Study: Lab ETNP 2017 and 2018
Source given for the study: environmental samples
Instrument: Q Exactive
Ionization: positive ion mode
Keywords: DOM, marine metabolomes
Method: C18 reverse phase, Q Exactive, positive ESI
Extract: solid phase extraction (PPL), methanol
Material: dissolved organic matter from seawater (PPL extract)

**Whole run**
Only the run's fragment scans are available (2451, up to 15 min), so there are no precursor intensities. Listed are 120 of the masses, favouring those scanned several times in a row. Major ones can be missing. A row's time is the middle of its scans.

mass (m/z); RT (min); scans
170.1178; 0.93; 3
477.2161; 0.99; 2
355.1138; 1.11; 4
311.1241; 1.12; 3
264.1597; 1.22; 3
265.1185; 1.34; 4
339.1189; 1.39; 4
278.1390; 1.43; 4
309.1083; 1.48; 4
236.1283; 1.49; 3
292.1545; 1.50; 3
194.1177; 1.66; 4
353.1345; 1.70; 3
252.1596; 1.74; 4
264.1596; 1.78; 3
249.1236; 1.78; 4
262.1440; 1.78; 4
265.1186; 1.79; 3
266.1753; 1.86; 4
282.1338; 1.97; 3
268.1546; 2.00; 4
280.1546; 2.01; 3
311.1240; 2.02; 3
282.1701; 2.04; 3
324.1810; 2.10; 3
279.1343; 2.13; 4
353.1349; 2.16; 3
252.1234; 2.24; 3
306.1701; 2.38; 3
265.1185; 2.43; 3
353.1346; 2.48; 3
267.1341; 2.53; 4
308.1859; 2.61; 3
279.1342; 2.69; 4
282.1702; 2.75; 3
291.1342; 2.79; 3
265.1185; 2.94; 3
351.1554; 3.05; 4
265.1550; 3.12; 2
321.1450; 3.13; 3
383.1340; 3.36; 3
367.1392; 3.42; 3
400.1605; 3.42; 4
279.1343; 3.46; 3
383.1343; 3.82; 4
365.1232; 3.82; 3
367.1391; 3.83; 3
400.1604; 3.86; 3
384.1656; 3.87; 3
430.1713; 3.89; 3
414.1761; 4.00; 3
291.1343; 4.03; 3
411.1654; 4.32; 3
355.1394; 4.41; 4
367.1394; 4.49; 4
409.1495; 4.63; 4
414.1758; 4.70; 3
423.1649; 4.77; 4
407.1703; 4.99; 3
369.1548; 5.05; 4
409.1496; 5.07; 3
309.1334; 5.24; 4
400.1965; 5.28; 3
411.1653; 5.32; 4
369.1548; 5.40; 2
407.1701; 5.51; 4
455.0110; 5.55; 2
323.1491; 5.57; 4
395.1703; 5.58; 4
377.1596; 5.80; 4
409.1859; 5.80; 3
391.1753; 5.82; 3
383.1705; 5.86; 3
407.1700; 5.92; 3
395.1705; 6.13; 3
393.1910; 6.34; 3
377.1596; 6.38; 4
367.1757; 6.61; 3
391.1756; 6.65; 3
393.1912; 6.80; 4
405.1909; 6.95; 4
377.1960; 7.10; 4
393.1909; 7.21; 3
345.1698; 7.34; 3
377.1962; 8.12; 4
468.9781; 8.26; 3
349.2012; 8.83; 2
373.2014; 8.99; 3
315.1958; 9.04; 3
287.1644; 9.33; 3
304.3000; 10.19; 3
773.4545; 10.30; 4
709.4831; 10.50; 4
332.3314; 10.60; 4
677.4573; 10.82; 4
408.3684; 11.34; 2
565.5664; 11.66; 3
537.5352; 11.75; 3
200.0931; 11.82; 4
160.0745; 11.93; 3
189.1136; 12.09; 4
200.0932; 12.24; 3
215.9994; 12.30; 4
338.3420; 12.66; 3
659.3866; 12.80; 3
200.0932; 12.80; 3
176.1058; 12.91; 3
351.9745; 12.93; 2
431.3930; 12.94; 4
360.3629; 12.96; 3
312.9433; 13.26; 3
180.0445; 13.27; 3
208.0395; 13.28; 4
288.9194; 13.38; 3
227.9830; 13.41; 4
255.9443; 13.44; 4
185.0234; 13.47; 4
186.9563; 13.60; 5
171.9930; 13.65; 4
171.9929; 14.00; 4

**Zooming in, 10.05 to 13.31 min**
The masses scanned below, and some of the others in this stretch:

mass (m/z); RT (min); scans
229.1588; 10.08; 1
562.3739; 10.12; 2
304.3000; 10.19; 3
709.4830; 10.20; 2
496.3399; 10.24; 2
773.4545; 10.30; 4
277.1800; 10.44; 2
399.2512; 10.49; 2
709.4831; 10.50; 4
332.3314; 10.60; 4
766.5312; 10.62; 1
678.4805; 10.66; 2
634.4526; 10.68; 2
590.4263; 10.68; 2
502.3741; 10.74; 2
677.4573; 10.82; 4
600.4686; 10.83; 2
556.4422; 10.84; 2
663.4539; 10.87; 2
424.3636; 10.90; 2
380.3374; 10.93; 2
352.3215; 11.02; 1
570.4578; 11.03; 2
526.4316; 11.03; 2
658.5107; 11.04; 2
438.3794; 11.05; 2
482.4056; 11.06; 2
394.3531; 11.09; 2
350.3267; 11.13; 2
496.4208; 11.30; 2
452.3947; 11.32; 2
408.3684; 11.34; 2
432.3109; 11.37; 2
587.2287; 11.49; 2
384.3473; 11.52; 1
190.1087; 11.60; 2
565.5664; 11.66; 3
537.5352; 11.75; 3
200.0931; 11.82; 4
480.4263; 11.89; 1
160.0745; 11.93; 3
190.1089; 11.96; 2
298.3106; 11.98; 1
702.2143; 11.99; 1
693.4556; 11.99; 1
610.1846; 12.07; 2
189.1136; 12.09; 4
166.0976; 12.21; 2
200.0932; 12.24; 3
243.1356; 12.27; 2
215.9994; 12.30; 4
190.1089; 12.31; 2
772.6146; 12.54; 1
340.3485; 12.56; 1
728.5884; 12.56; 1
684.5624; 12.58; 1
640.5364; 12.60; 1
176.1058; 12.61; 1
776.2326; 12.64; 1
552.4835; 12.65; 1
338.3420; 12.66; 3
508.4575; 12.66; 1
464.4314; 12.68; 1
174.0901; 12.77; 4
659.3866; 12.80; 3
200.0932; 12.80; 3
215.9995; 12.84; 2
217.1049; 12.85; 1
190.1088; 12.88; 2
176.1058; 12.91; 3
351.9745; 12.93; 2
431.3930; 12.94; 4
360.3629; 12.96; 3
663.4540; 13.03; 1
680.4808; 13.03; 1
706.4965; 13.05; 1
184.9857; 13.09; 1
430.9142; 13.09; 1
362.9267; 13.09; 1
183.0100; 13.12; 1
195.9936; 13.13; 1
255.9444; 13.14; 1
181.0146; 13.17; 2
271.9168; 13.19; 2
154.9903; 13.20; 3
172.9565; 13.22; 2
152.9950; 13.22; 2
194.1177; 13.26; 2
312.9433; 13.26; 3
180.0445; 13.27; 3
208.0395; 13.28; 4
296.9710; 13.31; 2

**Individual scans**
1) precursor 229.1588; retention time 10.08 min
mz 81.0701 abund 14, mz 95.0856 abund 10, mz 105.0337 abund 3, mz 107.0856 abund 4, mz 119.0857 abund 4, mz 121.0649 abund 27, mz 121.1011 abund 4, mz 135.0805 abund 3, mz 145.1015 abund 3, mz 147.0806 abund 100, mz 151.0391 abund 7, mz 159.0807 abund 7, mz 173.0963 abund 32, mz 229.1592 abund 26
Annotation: Ion formula C16H21O+; adduct and structure open. (p = 1.00).
Assigned peaks: 81.0701 = C6H9+ | 95.0856 = C7H11+ | 119.0857 = C9H11+ | 121.0649 = C8H9O+ | 147.0806 = C10H11O+ | 159.0807 = C11H11O+ | 173.0963 = C12H13O+ | 229.1592 = C16H21O+ precursor

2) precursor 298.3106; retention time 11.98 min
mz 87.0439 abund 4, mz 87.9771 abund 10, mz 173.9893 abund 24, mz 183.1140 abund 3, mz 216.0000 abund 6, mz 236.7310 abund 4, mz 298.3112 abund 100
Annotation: Best ion formula, uncertain: C19H40NO+. A better scan would help confirm this.

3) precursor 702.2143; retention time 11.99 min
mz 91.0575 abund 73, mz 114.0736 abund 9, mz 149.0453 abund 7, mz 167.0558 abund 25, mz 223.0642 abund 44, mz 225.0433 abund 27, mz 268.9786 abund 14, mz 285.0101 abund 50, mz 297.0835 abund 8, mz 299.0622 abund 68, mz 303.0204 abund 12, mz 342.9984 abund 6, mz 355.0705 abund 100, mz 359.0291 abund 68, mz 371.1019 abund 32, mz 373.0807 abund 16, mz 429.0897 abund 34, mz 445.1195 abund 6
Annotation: Reads as siloxane background ion. (p = 0.95)

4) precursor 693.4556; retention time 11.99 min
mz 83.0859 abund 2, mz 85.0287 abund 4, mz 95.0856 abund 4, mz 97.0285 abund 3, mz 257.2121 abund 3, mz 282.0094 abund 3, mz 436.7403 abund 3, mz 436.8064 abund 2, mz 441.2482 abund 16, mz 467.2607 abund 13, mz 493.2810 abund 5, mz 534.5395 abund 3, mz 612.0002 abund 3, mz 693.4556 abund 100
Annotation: Best ion formula, uncertain: C34H70KO11+. This ion alone may not settle the call.

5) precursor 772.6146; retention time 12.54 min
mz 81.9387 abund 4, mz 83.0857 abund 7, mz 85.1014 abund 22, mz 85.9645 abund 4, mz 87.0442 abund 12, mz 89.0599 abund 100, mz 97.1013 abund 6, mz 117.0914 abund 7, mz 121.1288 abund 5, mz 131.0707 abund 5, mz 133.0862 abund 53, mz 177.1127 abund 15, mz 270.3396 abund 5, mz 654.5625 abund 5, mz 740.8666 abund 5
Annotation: Likely CCCCCCCCCCCCCCCCCCOCCOCCOCCOCCOCCOCCOCCOCCOCCOCCOCCO or a close isomer (C40H82O12, [M+NH4]+). (p = 0.71).
Assigned peaks: 83.0857 = C6H11+ | 85.1014 = C6H13+ | 87.0442 = C4H7O2+ | 89.0599 = C4H9O2+ | 97.1013 = C7H13+ | 117.0914 = C6H13O2+ | 131.0707 = C6H11O3+ | 133.0862 = C6H13O3+ | 177.1127 = C8H17O4+

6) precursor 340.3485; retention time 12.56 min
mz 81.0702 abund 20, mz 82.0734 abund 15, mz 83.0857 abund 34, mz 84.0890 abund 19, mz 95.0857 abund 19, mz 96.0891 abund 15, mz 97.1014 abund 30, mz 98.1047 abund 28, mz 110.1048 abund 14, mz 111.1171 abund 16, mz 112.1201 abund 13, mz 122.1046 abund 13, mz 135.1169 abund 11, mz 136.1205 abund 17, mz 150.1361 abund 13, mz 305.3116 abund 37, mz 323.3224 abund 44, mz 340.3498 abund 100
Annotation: Precursor loses NH3 to 323.3224, H2O + NH3 to 305.3116. Low-mass fragments fit 135.1169 C10H15+, 111.1171 C8H15+, 97.1014 C7H13+, 95.0857 C7H11+, 83.0857 C6H11+, 81.0702 C6H9+.

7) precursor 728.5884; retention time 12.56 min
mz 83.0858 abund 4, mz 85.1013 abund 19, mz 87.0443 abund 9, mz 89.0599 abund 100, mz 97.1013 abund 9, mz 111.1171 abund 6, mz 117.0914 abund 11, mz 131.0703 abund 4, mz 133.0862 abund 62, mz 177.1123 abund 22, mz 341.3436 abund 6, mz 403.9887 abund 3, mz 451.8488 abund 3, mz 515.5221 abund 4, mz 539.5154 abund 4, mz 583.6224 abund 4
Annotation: [M+NH4]+ of C38H78O11; a weak lead is CCCCCCCCCCCCCCCCCCOCCOCCOCCOCCOCCOCCOCCOCCOCCOCCO or something close to it. (p = 0.52). Likely class: Organooxygen compounds.
Assigned peaks: 83.0858 = C6H11+ | 85.1013 = C6H13+ | 87.0443 = C4H7O2+ | 97.1013 = C7H13+ | 111.1171 = C8H15+ | 117.0914 = C6H13O2+

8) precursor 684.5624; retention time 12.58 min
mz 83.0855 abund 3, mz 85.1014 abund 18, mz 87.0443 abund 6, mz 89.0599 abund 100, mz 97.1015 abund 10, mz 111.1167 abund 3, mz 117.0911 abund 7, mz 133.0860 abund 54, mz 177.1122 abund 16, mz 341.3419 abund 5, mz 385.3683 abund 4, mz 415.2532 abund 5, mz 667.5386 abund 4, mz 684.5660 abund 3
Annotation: Likely CCCCCCCCCCCCCCCCCCOCCOCCOCCOCCOCCOCCOCCOCCOCCO or a close isomer (C36H74O10, [M+NH4]+). (p = 0.72).
Assigned peaks: 85.1014 = C6H13+ | 87.0443 = C4H7O2+ | 97.1015 = C7H13+ | 117.0911 = C6H13O2+ | 341.3419 = C22H45O2+ | 415.2532 = C18H39O10+ | 684.5660 = C36H78NO10+ precursor

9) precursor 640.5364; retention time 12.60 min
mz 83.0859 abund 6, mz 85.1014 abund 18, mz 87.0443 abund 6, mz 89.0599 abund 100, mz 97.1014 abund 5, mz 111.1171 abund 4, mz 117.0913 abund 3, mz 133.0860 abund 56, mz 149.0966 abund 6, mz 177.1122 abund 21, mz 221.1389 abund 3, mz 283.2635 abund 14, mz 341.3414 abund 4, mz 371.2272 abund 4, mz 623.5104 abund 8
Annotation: [M+NH4]+ of C34H70O9; a weak lead is CCCCCCCCCCCCCCCCCCOCCOCCOCCOCCOCCOCCOCCOCCO or something close to it. (p = 0.62). Likely class: Organooxygen compounds.
Assigned peaks: 83.0859 = C6H11+ | 85.1014 = C6H13+ | 87.0443 = C4H7O2+ | 97.1014 = C7H13+ | 111.1171 = C8H15+ | 149.0966 = C10H13O+ | 283.2635 = C18H35O2+ | 371.2272 = C16H35O9+ | 623.5104 = C34H71O9+

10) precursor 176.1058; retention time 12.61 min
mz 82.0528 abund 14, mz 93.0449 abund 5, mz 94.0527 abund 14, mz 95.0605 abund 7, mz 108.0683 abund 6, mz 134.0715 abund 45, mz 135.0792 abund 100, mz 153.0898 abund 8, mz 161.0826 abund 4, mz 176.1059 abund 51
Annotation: Low-mass fragments fit 134.0715 C7H8N3+.

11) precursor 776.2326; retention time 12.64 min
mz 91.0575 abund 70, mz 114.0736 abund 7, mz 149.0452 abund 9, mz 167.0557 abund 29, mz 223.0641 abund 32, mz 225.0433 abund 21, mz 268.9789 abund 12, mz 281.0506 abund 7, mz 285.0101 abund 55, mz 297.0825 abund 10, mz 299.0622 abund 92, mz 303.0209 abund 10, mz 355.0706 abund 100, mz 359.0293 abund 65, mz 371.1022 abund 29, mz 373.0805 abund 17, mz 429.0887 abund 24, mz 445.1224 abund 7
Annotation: Reads as siloxane background ion. (p = 0.95)

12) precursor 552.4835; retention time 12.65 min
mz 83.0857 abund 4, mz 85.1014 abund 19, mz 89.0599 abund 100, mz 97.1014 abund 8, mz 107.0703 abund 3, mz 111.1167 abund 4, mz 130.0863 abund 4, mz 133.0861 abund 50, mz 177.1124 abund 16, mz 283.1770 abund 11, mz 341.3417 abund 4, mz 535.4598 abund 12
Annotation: [M+NH4]+ of C30H62O7; a weak lead is CCCCCCCCCCCCCCCCCCOCCOCCOCCOCCOCCOCCO or something close to it. (p = 0.64).
Assigned peaks: 85.1014 = C6H13+ | 97.1014 = C7H13+

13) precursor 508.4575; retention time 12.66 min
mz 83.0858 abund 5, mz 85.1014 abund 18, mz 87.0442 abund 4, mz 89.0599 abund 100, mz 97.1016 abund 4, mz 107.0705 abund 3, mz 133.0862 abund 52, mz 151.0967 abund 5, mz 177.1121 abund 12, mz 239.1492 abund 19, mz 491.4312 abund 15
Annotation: [M+NH4]+ of C28H58O6; a weak lead is 2-[2-[2-[2-(2-octadecoxyethoxy)ethoxy]ethoxy]ethoxy]ethanol, CCCCCCCCCCCCCCCCCCOCCOCCOCCOCCOCCO or something close to it. (p = 0.60).
Assigned peaks: 83.0858 = C6H11+ | 85.1014 = C6H13+ | 97.1016 = C7H13+ | 151.0967 = C6H15O4+ | 239.1492 = C10H23O6+ | 491.4312 = C28H59O6+

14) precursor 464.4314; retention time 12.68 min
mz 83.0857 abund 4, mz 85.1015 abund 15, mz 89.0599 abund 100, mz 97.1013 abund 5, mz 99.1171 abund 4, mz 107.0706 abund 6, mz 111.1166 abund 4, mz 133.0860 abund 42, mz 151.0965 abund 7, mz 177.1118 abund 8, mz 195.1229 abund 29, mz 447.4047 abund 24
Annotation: [M+NH4]+ of C26H54O5; a weak lead is 2-[2-[2-(2-octadecoxyethoxy)ethoxy]ethoxy]ethanol, CCCCCCCCCCCCCCCCCCOCCOCCOCCOCCO or something close to it. (p = 0.69).
Assigned peaks: 83.0857 = C6H11+ | 85.1015 = C6H13+ | 97.1013 = C7H13+ | 107.0706 = C4H11O3+ | 151.0965 = C6H15O4+ | 195.1229 = C8H19O5+ | 447.4047 = C26H55O5+

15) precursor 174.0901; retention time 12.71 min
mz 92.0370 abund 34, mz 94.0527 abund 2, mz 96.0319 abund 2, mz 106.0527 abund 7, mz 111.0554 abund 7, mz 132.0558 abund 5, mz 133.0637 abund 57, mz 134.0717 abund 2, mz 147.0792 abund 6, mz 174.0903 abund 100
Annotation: Precursor loses HCN to 147.0792. Low-mass fragments fit 132.0558 C7H6N3+.

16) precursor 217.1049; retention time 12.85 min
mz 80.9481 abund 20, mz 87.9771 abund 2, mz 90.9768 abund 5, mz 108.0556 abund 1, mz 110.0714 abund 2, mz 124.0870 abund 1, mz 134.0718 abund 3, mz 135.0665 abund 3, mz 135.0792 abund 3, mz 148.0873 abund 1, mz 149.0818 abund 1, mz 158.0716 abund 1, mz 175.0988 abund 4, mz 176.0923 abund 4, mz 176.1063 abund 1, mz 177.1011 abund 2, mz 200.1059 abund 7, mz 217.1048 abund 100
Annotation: Low-mass fragments fit 148.0873 C8H10N3+, 135.0665 C6H7N4+, 134.0718 C7H8N3+, 124.0870 C6H10N3+, 110.0714 C5H8N3+, 108.0556 C5H6N3+.

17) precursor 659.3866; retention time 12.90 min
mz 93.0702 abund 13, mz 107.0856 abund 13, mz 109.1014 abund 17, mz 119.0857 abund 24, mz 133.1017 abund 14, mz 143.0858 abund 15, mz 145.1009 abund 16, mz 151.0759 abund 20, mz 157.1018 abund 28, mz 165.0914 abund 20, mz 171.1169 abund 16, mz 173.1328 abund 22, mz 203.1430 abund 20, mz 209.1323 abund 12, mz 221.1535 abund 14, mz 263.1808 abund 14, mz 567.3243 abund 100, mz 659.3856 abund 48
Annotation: Low-mass fragments fit 173.1328 C13H17+, 171.1169 C13H15+, 165.0914 C10H13O2+, 157.1018 C12H13+, 151.0759 C9H11O2+, 143.0858 C11H11+, 133.1017 C10H13+, 119.0857 C9H11+, 109.1014 C8H13+, 107.0856 C8H11+, 93.0702 C7H9+. Ranked ion formulas (unconfirmed): C31H55N4O11+, score 0.15.

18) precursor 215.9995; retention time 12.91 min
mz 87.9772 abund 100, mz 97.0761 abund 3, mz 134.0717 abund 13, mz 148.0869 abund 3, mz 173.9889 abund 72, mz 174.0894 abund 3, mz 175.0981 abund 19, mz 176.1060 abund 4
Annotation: Reads as inorganic or metal-containing ion. A better scan would help confirm this. (p = 0.78)

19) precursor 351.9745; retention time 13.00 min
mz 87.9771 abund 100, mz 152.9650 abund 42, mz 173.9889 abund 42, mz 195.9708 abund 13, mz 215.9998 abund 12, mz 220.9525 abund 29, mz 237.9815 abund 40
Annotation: Reads as inorganic or metal-containing ion. (p = 0.80)

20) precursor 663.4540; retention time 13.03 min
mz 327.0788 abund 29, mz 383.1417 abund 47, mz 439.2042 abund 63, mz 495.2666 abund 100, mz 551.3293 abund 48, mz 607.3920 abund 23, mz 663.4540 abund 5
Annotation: Precursor loses C4H8 to 607.3920. Ranked ion formulas (unconfirmed): C42H64O4P+, score 0.63. Top candidate: [M+H]+ of C42H63O4P. Under C42H64O4P+: fragments: 607.3920 C38H56O4P+, 551.3293 C34H48O4P+, 495.2666 C30H40O4P+, 439.2042 C26H32O4P+, 383.1417 C22H24O4P+, 327.0788 C18H16O4P+.

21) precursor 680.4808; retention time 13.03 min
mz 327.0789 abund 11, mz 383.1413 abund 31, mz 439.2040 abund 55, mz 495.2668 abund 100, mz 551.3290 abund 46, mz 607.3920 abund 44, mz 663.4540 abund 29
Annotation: Likely Tris(2,4-di-tert-butylphenyl)phosphate, CC(C)(C)c1ccc(OP(=O)(Oc2ccc(C(C)(C)C)cc2C(C)(C)C)Oc2ccc(C(C)(C)C)cc2C(C)(C)C)c(C(C)(C)C)c1 (C42H63O4P, [M+NH4]+). (p = 0.84). Likely class: Organic phosphoric acids and derivatives.
Chance of each structure for C42H63O4P [M+NH4]+: 0.84 Tris(2,4-di-tert-butylphenyl)phosphate, CC(C)(C)c1ccc(OP(=O)(Oc2ccc(C(C)(C)C)cc2C(C)(C)C)Oc2ccc(C(C)(C)C)cc2C(C)(C)C)c(C(C)(C)C)c1 | 0.16 not listed
Assigned peaks: 327.0789 = C18H16O4P+ | 383.1413 = C22H24O4P+ | 439.2040 = C26H32O4P+ | 495.2668 = C30H40O4P+ | 551.3290 = C34H48O4P+ | 607.3920 = C38H56O4P+ | 663.4540 = C42H64O4P+

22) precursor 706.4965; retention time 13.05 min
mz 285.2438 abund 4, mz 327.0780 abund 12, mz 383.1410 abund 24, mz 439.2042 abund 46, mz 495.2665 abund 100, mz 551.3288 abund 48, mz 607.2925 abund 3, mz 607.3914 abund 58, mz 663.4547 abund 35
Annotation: Ranked ion formulas (unconfirmed): C44H69NO4P+, score 0.25.

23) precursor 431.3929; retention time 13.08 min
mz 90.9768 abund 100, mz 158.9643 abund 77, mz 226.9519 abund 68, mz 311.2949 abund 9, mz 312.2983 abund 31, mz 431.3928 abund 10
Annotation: Best ion formula, uncertain: C25H52NO4+. The selected precursor is its M+1 isotope peak.

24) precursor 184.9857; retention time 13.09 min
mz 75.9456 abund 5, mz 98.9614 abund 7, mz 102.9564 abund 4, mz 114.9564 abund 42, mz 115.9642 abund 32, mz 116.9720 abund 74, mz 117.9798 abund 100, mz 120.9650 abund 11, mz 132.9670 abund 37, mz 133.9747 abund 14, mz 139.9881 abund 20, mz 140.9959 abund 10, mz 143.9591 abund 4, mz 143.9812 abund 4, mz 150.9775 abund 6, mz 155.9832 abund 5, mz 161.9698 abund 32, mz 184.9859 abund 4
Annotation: Reads as inorganic or metal-containing ion. (p = 0.80)

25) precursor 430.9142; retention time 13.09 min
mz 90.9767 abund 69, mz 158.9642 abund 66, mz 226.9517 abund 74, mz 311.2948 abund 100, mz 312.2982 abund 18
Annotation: Reads as salt cluster ion. (p = 0.84)

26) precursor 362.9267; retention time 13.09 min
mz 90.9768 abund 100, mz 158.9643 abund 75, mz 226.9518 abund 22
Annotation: Reads as salt cluster ion. (p = 0.80)

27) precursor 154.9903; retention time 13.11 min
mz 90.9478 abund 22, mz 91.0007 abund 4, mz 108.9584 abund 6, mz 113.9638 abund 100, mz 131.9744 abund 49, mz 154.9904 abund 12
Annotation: Reads as inorganic or metal-containing ion. (p = 0.80)

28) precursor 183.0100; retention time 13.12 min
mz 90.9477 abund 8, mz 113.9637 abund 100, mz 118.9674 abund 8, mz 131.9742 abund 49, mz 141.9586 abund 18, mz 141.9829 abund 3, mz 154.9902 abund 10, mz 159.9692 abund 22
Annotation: Reads as inorganic or metal-containing ion. (p = 0.80)

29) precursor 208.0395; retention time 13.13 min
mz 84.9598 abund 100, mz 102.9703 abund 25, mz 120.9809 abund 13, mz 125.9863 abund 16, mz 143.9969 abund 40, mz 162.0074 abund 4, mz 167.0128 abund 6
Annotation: Probably not a sample metabolite as such: calcium adduct ion, CaC7H10N3O2+. (p = 0.80)

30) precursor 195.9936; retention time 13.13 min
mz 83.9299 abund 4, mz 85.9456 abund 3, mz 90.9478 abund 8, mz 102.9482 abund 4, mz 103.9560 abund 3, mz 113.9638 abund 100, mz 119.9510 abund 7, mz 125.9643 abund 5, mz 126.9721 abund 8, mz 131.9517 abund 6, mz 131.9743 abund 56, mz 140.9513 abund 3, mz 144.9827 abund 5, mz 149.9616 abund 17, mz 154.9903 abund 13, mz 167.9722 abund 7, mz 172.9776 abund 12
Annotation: Reads as inorganic or metal-containing ion. (p = 0.80)

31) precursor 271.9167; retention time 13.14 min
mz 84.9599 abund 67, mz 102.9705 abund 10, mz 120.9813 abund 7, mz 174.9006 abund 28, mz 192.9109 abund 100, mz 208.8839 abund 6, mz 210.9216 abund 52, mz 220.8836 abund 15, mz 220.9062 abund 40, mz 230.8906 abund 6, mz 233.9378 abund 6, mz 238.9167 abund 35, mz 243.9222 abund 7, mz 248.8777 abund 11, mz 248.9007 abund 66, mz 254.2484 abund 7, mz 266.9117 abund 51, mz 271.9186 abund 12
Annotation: Reads as inorganic or metal-containing ion. (p = 0.80)

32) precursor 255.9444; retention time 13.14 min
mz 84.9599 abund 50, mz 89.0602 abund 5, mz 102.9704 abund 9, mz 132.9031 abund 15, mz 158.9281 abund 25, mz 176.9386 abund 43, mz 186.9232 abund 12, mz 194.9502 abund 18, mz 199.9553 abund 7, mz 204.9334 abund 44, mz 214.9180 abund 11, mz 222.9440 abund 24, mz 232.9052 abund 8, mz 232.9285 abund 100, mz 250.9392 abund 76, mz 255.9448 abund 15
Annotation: Reads as inorganic or metal-containing ion. (p = 0.80)

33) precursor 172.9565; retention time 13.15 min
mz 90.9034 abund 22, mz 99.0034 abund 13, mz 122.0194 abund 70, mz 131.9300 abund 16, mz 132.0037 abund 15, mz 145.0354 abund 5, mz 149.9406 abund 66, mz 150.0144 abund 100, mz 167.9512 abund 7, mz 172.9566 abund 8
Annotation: Reads as inorganic or metal-containing ion. A better scan would help confirm this. (p = 0.78)

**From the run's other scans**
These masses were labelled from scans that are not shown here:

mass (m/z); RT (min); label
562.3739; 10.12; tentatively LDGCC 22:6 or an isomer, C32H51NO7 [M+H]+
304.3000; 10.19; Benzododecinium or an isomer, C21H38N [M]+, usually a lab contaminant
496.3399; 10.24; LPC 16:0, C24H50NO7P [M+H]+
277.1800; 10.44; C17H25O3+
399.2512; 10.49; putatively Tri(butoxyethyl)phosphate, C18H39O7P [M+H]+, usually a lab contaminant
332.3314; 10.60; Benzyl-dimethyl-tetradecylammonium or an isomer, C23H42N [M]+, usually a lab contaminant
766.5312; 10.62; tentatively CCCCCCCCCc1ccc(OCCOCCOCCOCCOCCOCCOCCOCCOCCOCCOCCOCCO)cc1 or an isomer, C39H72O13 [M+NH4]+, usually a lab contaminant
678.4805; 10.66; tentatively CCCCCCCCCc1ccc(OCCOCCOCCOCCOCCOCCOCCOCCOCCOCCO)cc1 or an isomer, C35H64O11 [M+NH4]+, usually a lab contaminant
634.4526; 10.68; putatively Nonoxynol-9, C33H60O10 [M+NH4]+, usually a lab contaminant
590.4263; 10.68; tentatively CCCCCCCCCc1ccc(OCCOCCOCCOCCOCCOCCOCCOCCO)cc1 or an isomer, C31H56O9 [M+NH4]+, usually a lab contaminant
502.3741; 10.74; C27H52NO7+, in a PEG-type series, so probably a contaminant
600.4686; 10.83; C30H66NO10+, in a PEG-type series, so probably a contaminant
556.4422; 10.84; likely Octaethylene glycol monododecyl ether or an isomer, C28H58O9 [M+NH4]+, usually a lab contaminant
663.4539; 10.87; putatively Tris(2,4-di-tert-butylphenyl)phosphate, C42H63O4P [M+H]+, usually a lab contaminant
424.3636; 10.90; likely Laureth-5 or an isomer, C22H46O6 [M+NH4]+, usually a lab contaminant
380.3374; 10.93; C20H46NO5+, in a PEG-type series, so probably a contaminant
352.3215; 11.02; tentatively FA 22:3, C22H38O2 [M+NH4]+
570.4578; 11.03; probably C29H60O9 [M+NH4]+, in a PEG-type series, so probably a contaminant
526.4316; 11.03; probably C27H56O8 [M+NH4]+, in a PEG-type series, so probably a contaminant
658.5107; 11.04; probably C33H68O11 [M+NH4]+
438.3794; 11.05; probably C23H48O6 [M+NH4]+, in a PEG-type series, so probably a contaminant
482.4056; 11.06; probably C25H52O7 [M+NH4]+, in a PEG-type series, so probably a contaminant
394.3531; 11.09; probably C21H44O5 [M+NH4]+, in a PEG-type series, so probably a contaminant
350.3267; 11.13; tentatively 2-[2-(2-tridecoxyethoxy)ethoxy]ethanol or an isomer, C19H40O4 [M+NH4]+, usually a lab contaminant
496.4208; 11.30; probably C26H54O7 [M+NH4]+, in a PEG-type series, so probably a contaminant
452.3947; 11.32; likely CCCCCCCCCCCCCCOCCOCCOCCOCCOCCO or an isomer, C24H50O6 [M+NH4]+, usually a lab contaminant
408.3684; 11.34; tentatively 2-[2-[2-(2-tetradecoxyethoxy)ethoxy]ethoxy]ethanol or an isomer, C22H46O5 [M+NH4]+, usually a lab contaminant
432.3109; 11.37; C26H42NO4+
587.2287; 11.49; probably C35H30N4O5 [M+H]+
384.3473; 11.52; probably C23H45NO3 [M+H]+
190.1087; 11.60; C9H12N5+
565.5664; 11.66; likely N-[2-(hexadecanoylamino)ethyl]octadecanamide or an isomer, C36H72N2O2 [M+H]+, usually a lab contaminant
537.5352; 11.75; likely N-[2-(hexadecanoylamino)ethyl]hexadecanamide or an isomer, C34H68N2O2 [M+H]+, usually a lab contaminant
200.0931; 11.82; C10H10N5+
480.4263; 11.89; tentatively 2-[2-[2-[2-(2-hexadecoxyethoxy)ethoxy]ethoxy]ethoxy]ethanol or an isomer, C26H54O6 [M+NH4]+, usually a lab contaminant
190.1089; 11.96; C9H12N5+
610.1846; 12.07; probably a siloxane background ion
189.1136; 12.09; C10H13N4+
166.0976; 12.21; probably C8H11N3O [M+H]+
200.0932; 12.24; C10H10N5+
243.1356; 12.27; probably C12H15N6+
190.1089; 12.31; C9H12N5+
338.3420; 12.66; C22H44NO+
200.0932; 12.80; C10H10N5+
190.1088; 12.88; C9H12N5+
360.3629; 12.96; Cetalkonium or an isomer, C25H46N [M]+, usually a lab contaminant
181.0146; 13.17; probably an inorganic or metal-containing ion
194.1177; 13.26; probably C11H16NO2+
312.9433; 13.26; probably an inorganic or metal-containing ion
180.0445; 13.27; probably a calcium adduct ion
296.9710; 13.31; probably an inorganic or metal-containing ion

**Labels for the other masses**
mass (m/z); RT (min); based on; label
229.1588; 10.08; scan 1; C16H21O+
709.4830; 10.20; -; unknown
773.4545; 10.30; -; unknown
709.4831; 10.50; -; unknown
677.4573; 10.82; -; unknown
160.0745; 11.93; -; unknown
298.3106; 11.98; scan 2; tentatively C19H40NO+
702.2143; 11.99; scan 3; probably a siloxane background ion
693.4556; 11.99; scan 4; tentatively C34H70KO11+
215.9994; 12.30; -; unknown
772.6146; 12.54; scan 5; likely CCCCCCCCCCCCCCCCCCOCCOCCOCCOCCOCCOCCOCCOCCOCCOCCOCCO or an isomer, C40H82O12 [M+NH4]+, usually a lab contaminant
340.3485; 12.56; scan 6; unknown
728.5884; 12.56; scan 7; tentatively CCCCCCCCCCCCCCCCCCOCCOCCOCCOCCOCCOCCOCCOCCOCCOCCO or an isomer, C38H78O11 [M+NH4]+, usually a lab contaminant
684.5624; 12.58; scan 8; likely CCCCCCCCCCCCCCCCCCOCCOCCOCCOCCOCCOCCOCCOCCOCCO or an isomer, C36H74O10 [M+NH4]+, usually a lab contaminant
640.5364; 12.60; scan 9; tentatively CCCCCCCCCCCCCCCCCCOCCOCCOCCOCCOCCOCCOCCOCCO or an isomer, C34H70O9 [M+NH4]+, usually a lab contaminant
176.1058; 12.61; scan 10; unknown
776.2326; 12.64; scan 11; probably a siloxane background ion
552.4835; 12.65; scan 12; tentatively CCCCCCCCCCCCCCCCCCOCCOCCOCCOCCOCCOCCO or an isomer, C30H62O7 [M+NH4]+, usually a lab contaminant
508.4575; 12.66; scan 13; tentatively 2-[2-[2-[2-(2-octadecoxyethoxy)ethoxy]ethoxy]ethoxy]ethanol or an isomer, C28H58O6 [M+NH4]+, usually a lab contaminant
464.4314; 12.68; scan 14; tentatively 2-[2-[2-(2-octadecoxyethoxy)ethoxy]ethoxy]ethanol or an isomer, C26H54O5 [M+NH4]+, usually a lab contaminant
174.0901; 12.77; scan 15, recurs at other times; unknown (perhaps background, or a peak's tail)
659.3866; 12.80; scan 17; unknown
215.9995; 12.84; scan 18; probably an inorganic or metal-containing ion
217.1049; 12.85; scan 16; unknown
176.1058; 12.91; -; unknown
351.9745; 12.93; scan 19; probably an inorganic or metal-containing ion
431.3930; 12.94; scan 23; perhaps an isotope peak of C25H52NO4+
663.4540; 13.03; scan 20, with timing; probably [M+H]+ of the molecule that gives 680.4808 (likely Tris(2,4-di-tert-butylphenyl)phosphate), usually a lab contaminant
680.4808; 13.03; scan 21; likely Tris(2,4-di-tert-butylphenyl)phosphate, C42H63O4P [M+NH4]+, usually a lab contaminant
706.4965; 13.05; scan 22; unknown
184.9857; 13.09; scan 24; probably an inorganic or metal-containing ion
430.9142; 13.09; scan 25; probably a salt cluster ion
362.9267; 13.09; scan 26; probably a salt cluster ion
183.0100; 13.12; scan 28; probably an inorganic or metal-containing ion
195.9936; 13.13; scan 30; probably an inorganic or metal-containing ion
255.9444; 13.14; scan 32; probably an inorganic or metal-containing ion
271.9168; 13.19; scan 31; probably an inorganic or metal-containing ion
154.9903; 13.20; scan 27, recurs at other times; probably an inorganic or metal-containing ion (perhaps background, or a peak's tail)
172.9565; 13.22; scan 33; probably an inorganic or metal-containing ion
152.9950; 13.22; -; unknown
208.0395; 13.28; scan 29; probably a calcium adduct ion

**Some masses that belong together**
- At 13.03 min, 2 masses probably come from one molecule, likely Tris(2,4-di-tert-butylphenyl)phosphate (C42H63O4P), usually a lab contaminant: 680.4808 [M+NH4]+ and 663.4540 [M+H]+.